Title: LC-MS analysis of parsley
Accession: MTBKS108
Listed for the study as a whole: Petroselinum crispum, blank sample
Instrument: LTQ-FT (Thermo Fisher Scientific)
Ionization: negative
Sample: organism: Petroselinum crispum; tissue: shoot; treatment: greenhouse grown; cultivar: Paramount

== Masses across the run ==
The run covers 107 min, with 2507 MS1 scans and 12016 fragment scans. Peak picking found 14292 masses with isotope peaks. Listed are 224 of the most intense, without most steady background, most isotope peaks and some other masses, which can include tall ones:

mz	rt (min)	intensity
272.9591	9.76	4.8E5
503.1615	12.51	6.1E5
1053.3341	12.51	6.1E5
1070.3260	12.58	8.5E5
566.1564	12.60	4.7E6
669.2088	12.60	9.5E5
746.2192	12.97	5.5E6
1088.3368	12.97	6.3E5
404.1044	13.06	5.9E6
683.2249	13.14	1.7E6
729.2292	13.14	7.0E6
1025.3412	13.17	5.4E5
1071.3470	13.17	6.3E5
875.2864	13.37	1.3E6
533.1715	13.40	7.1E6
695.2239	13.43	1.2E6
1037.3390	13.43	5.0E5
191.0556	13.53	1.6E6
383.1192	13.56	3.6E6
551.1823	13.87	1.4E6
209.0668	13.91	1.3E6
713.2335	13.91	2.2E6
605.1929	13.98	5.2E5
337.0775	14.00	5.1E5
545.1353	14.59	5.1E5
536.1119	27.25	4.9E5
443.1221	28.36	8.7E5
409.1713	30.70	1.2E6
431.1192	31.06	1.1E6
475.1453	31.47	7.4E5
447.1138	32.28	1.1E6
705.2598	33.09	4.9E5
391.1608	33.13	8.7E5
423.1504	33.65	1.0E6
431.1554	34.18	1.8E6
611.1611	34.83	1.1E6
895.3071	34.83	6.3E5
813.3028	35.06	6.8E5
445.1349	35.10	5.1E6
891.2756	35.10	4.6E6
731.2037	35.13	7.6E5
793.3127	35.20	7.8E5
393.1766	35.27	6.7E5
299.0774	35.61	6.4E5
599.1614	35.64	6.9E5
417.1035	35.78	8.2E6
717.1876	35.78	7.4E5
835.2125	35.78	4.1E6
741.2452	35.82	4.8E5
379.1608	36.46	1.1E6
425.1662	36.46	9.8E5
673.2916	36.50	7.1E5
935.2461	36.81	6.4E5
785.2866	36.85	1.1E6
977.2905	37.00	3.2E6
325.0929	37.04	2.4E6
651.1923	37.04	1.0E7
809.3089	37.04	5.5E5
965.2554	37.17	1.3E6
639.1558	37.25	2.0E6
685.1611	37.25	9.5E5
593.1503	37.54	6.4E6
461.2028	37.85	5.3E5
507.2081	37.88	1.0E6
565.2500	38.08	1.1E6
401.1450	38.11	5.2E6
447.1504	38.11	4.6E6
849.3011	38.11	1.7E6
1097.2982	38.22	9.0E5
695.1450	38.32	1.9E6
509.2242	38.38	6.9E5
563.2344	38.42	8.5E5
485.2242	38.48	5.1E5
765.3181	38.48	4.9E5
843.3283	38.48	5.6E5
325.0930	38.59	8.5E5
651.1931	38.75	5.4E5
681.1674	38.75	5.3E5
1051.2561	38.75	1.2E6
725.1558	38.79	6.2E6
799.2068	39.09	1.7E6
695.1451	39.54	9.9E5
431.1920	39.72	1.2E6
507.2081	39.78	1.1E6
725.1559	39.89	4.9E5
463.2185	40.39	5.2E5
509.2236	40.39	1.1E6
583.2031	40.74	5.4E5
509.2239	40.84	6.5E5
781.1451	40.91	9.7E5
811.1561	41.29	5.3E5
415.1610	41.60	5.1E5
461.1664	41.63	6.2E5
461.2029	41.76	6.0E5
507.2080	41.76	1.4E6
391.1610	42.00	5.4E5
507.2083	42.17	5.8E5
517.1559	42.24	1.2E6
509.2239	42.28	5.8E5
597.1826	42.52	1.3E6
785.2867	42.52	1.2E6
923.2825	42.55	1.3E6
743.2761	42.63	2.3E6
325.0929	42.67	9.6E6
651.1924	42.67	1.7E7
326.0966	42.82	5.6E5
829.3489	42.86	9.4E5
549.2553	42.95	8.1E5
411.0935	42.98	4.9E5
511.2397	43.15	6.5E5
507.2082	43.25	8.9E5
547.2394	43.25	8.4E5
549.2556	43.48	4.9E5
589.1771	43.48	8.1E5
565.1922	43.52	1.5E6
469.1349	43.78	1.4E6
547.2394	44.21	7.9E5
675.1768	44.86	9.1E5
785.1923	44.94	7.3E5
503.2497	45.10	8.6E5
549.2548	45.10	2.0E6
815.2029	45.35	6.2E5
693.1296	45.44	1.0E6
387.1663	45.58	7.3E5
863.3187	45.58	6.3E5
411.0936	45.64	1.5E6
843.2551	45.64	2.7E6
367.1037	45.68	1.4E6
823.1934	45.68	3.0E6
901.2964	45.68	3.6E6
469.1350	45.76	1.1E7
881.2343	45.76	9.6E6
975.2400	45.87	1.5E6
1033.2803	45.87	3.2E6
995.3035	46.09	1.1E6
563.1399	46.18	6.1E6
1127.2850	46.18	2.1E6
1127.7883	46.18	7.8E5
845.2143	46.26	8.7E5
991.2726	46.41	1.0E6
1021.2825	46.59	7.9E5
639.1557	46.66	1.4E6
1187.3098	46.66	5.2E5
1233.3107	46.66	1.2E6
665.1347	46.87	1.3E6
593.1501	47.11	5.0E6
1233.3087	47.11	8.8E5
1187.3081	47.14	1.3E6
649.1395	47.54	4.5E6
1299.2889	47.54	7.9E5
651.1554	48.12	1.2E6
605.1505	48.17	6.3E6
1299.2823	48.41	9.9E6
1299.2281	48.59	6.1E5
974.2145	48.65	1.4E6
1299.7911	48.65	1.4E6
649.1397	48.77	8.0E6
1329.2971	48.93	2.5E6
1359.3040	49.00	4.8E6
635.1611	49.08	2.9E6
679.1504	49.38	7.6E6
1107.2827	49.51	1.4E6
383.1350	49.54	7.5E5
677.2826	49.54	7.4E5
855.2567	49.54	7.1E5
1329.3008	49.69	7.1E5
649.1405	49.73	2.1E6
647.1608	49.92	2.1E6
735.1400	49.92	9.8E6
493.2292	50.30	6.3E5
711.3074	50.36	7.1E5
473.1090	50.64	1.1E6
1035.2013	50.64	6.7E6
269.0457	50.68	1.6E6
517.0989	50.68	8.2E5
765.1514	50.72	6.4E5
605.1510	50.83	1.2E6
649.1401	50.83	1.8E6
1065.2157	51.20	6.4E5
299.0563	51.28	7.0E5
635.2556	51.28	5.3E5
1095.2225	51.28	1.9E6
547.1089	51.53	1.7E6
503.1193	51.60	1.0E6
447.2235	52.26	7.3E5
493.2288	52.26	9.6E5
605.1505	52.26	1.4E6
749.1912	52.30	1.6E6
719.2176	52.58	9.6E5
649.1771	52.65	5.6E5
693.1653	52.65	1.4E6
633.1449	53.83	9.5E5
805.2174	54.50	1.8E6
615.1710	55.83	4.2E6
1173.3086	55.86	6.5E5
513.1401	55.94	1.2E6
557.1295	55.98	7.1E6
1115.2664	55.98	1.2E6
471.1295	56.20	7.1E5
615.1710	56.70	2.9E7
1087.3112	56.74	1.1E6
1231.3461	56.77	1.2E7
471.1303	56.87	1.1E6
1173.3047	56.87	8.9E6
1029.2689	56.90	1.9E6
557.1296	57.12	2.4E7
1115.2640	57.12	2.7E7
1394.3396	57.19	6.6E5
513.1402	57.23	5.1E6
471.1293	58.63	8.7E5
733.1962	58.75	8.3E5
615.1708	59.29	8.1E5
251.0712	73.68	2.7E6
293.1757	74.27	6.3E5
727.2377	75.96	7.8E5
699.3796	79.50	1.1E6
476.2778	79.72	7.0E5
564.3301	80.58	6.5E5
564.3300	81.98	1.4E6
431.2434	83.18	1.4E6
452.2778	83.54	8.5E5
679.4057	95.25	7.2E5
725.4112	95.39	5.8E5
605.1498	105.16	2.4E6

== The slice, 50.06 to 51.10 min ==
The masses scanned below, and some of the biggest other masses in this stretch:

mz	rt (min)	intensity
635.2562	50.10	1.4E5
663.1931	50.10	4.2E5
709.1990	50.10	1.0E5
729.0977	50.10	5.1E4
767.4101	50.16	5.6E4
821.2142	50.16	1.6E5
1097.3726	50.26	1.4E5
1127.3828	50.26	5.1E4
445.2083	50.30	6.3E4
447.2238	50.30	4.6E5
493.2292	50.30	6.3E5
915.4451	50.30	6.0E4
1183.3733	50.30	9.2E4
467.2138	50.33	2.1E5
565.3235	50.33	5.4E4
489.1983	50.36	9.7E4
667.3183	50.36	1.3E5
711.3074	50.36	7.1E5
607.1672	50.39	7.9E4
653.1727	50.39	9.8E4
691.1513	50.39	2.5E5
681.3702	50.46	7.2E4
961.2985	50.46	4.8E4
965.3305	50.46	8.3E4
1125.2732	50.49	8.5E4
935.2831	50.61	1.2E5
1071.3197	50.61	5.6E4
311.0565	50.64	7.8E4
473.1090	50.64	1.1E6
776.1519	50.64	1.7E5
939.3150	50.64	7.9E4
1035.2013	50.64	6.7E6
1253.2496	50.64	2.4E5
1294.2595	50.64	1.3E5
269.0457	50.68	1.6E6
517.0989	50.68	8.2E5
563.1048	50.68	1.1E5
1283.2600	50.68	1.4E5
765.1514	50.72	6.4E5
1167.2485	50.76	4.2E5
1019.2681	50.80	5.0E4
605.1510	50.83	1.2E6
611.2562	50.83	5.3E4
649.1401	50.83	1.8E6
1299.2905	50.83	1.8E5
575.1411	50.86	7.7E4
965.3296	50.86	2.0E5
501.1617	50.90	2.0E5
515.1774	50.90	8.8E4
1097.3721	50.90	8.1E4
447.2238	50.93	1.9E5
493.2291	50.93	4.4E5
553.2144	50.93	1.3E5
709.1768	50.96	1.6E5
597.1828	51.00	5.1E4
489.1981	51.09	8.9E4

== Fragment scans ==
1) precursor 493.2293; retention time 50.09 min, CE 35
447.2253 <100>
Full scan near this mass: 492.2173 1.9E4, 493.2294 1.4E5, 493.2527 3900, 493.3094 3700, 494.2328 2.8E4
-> Best ion formula, uncertain: C22H37O12-. Estimated probability 0.85.
Peaks:
  447.2253 C21H35O10- loss of CH2O2

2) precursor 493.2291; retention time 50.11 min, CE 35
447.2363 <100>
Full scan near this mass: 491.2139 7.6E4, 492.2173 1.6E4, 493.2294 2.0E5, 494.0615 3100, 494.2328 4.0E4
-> Best ion formula, uncertain: C22H37O12-. A better scan would help confirm this. Much of the strong signal is not assigned to this ion.

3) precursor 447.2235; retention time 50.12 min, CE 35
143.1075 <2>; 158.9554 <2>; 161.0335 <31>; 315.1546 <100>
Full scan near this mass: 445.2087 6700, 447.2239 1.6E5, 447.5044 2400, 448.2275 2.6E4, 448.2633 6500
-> Elutes with scan 1, which has this ion among its fragments, so it may be a piece broken off in the ion source. Without that clue: Best ion formula, uncertain: C21H35O10-. This ion alone may not settle the call. Much of the strong signal is not assigned to this ion.

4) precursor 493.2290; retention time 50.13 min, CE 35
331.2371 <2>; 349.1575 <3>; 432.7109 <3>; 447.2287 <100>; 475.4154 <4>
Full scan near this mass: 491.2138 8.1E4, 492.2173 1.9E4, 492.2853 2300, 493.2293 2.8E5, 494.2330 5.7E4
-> Best ion formula, uncertain: C22H37O12-.

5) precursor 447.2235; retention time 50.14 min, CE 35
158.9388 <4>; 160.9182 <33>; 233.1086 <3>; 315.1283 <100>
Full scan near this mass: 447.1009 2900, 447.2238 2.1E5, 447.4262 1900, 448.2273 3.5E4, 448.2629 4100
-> Elutes with scan 1, whose fragments include this mass, so it may be a piece formed before the scan. Without that clue: Best ion formula, uncertain: C21H35O10-. This ion alone may not settle the call.

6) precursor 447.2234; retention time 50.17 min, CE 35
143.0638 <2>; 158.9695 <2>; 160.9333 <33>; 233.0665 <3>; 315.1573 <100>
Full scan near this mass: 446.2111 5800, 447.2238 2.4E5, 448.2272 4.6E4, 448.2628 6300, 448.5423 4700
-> Comes out with scan 1, which has this ion among its fragments, so it may be a piece broken off in the ion source. Going by this scan only: Best ion formula, uncertain: C21H35O10-. This ion alone may not settle the call.

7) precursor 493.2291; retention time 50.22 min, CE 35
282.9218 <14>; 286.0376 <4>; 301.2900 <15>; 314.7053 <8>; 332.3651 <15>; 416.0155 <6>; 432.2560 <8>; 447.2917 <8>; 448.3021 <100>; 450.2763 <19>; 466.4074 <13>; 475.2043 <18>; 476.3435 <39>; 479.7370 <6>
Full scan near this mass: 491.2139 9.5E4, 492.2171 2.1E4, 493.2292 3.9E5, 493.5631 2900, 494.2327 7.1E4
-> Best ion formula, uncertain: C22H37O12-. A better scan would help confirm this. Much of the strong signal is not assigned to this ion.

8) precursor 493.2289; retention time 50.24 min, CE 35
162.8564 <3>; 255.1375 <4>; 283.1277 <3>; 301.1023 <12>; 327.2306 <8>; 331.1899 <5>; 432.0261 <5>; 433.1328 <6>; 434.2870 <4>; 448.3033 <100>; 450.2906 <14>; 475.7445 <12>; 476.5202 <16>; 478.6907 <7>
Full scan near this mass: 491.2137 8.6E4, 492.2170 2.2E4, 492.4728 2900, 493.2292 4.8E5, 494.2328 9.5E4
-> Best ion formula, uncertain: C22H37O12-. A better scan would help confirm this. Much of the strong signal is not assigned to this ion.

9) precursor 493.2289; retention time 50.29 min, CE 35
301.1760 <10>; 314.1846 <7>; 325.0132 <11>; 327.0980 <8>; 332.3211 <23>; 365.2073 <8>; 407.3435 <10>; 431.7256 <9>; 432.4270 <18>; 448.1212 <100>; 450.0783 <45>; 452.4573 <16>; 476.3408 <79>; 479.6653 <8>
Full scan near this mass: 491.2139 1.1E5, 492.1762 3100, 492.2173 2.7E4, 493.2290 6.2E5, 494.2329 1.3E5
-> Best ion formula, uncertain: C22H37O12-. A better scan would help confirm this. Much of the strong signal is not assigned to this ion.

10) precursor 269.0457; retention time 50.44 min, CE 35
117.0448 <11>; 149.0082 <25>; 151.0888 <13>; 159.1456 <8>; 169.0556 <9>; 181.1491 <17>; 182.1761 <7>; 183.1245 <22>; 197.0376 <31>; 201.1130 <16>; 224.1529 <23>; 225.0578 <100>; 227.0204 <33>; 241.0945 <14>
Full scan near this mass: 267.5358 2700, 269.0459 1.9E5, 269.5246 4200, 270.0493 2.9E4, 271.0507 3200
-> Best ion formula, uncertain: C15H9O5-.

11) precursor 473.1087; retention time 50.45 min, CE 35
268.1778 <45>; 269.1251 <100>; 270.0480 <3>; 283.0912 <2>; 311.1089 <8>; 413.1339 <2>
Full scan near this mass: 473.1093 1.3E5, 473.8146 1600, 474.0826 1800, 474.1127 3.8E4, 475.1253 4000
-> Best ion formula, uncertain: C23H21O11-. May be an in-source fragment. Much of the strong signal is not assigned to this ion.

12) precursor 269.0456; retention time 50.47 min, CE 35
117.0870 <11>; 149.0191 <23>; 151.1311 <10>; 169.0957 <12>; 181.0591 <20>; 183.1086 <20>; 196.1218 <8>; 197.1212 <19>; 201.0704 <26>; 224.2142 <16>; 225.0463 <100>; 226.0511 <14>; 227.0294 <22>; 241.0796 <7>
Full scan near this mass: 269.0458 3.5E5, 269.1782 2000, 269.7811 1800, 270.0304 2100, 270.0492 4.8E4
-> Best ion formula, uncertain: C15H9O5-.

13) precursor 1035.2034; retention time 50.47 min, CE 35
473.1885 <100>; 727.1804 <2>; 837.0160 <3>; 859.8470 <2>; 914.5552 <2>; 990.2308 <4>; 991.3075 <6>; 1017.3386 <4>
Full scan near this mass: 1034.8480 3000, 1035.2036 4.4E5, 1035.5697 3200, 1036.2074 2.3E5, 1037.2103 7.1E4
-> Best ion formula, uncertain: C48H43O26-.

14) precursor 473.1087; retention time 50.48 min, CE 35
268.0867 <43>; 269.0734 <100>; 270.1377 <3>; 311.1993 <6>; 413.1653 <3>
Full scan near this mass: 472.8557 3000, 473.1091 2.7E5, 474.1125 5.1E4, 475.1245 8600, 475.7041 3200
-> Best ion formula, uncertain: C23H21O11-. May be an in-source fragment. Much of the strong signal is not assigned to this ion.

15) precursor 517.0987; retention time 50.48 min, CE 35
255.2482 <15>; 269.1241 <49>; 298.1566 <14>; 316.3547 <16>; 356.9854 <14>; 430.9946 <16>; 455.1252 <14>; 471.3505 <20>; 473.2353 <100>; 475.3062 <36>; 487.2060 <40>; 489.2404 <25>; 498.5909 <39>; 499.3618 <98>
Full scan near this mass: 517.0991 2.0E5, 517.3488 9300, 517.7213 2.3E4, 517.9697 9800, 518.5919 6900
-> Best ion formula, uncertain: C24H21O13-. Much of the strong signal is not assigned to this ion.

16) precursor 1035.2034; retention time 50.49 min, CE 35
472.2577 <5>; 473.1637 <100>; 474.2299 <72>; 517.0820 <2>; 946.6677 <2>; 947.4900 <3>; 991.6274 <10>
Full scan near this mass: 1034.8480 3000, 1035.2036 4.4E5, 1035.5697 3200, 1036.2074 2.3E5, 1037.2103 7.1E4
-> Best ion formula, uncertain: C48H43O26-. A better scan would help confirm this.

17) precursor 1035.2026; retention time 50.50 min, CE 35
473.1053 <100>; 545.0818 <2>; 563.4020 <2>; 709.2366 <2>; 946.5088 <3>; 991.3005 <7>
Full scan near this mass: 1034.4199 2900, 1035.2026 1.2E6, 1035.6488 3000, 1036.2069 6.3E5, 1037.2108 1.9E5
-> Best ion formula, uncertain: C48H43O26-. A better scan would help confirm this. Estimated probability 0.71.
Peaks:
  473.1053 C30H17O6-

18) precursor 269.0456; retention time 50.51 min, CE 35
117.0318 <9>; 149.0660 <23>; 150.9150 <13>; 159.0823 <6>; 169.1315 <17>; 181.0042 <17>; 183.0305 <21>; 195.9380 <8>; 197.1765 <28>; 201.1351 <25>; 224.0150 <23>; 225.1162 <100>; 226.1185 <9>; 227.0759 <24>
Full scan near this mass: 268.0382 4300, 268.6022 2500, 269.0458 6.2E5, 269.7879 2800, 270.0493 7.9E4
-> Best ion formula, uncertain: C15H9O5-. Much of the strong signal is not assigned to this ion.

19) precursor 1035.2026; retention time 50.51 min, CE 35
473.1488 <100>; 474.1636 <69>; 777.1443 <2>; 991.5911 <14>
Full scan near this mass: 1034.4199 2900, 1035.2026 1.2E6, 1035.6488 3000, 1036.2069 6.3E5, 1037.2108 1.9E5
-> Best ion formula, uncertain: C48H43O26-. A better scan would help confirm this.

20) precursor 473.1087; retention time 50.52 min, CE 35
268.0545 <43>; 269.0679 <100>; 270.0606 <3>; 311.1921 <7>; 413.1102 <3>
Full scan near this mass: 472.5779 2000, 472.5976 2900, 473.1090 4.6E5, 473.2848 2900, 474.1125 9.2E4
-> Best ion formula, uncertain: C23H21O11-. May be an in-source fragment. Estimated probability 0.79.
Peaks:
  269.0679 C12H13O7-

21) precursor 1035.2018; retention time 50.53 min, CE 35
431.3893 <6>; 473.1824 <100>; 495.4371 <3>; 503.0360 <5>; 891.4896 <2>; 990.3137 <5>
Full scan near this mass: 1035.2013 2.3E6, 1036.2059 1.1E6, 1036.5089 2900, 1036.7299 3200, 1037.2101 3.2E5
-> Best ion formula, uncertain: C48H43O26-. A better scan would help confirm this. Estimated probability 0.78.
Peaks:
  473.1824 C25H29O9-

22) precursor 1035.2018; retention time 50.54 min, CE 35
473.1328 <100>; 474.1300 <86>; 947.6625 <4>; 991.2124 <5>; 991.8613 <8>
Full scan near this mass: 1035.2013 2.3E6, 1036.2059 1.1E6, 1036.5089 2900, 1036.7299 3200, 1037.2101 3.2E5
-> Best ion formula, uncertain: C48H43O26-. A better scan would help confirm this. Estimated probability 0.76.
Peaks:
  474.1300 C27H22O8-•
  991.2124 C47H43O24- loss of CO2

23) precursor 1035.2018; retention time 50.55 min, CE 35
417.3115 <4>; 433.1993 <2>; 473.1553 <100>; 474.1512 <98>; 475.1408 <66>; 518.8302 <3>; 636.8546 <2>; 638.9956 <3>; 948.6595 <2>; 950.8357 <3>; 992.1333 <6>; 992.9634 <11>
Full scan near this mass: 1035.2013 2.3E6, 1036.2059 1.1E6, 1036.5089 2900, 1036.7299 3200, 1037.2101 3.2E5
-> Best ion formula, uncertain: C48H43O26-. A better scan would help confirm this. Estimated probability 0.84.
Peaks:
  473.1553 C35H21O2-
  474.1512 C24H26O10-•
  475.1408 C27H23O8-

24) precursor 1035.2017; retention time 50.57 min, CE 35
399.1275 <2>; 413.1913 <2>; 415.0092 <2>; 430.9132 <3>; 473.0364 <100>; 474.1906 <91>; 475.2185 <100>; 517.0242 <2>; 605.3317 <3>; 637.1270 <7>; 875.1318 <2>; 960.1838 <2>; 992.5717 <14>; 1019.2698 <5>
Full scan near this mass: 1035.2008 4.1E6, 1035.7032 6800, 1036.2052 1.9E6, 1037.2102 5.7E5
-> Best ion formula, uncertain: C48H43O26-. A better scan would help confirm this. Estimated probability 0.84.
Peaks:
  473.0364 C21H13O13-
  474.1906 C25H30O9-•
  637.1270 C24H29O20-

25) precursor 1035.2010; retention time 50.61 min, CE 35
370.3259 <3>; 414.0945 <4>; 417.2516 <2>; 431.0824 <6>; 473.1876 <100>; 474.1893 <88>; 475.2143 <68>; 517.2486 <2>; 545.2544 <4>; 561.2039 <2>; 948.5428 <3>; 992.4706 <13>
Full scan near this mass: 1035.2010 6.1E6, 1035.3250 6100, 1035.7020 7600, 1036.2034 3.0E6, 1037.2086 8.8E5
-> Best ion formula, uncertain: C48H43O26-. A better scan would help confirm this. Estimated probability 0.84.
Peaks:
  431.0824 C17H19O13-
  474.1893 C25H30O9-•
  475.2143 C29H31O6-

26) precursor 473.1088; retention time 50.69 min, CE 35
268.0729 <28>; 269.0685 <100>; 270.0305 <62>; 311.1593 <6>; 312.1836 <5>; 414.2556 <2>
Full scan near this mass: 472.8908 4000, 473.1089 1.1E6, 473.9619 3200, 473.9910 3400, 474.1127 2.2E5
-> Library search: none. Tentative formulas, best first: C15H27N2O11P2-, score 0.28. Losses from the precursor: C8H13NO5 to 270.0305.

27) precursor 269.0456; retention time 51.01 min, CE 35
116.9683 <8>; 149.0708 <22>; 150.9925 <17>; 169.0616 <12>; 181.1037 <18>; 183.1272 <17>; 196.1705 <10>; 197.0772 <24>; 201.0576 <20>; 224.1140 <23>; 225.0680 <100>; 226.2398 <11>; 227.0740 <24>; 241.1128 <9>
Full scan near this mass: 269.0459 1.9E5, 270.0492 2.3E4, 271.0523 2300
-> Best ion formula, uncertain: C15H9O5-. A better scan would help confirm this.

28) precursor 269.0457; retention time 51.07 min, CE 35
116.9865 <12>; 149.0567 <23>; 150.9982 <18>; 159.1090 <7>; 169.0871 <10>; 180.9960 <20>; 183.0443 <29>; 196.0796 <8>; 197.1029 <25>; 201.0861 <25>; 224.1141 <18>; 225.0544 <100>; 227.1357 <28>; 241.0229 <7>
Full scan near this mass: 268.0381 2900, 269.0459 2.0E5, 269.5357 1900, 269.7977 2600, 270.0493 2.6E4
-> Best ion formula, uncertain: C15H9O5-.

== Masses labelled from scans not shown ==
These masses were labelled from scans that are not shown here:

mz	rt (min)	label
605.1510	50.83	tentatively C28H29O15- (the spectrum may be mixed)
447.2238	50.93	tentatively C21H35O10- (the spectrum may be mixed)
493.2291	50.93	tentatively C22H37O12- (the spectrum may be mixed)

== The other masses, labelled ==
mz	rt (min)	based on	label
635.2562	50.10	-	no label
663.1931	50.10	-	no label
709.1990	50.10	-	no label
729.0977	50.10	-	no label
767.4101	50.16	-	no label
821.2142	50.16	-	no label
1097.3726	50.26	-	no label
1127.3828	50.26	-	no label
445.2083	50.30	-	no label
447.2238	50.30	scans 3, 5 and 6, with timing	C21H35O10-, probably an in-source fragment of the molecule that gives 493.2292 (tentatively C22H37O12-)
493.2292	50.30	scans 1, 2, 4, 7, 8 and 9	tentatively C22H37O12-
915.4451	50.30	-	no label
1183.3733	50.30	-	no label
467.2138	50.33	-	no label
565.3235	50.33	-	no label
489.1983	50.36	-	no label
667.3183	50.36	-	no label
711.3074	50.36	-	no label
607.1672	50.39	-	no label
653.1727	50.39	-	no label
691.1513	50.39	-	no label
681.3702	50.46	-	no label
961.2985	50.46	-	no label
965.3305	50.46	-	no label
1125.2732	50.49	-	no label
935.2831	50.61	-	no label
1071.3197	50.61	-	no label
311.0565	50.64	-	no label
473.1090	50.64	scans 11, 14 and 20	tentatively C23H21O11- (the spectrum may be mixed)
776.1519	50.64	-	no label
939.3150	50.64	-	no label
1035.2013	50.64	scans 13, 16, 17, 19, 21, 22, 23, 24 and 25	tentatively C48H43O26-
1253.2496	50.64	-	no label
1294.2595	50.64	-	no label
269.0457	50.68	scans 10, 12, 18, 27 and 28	tentatively C15H9O5-
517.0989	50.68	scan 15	tentatively C24H21O13- (the spectrum may be mixed)
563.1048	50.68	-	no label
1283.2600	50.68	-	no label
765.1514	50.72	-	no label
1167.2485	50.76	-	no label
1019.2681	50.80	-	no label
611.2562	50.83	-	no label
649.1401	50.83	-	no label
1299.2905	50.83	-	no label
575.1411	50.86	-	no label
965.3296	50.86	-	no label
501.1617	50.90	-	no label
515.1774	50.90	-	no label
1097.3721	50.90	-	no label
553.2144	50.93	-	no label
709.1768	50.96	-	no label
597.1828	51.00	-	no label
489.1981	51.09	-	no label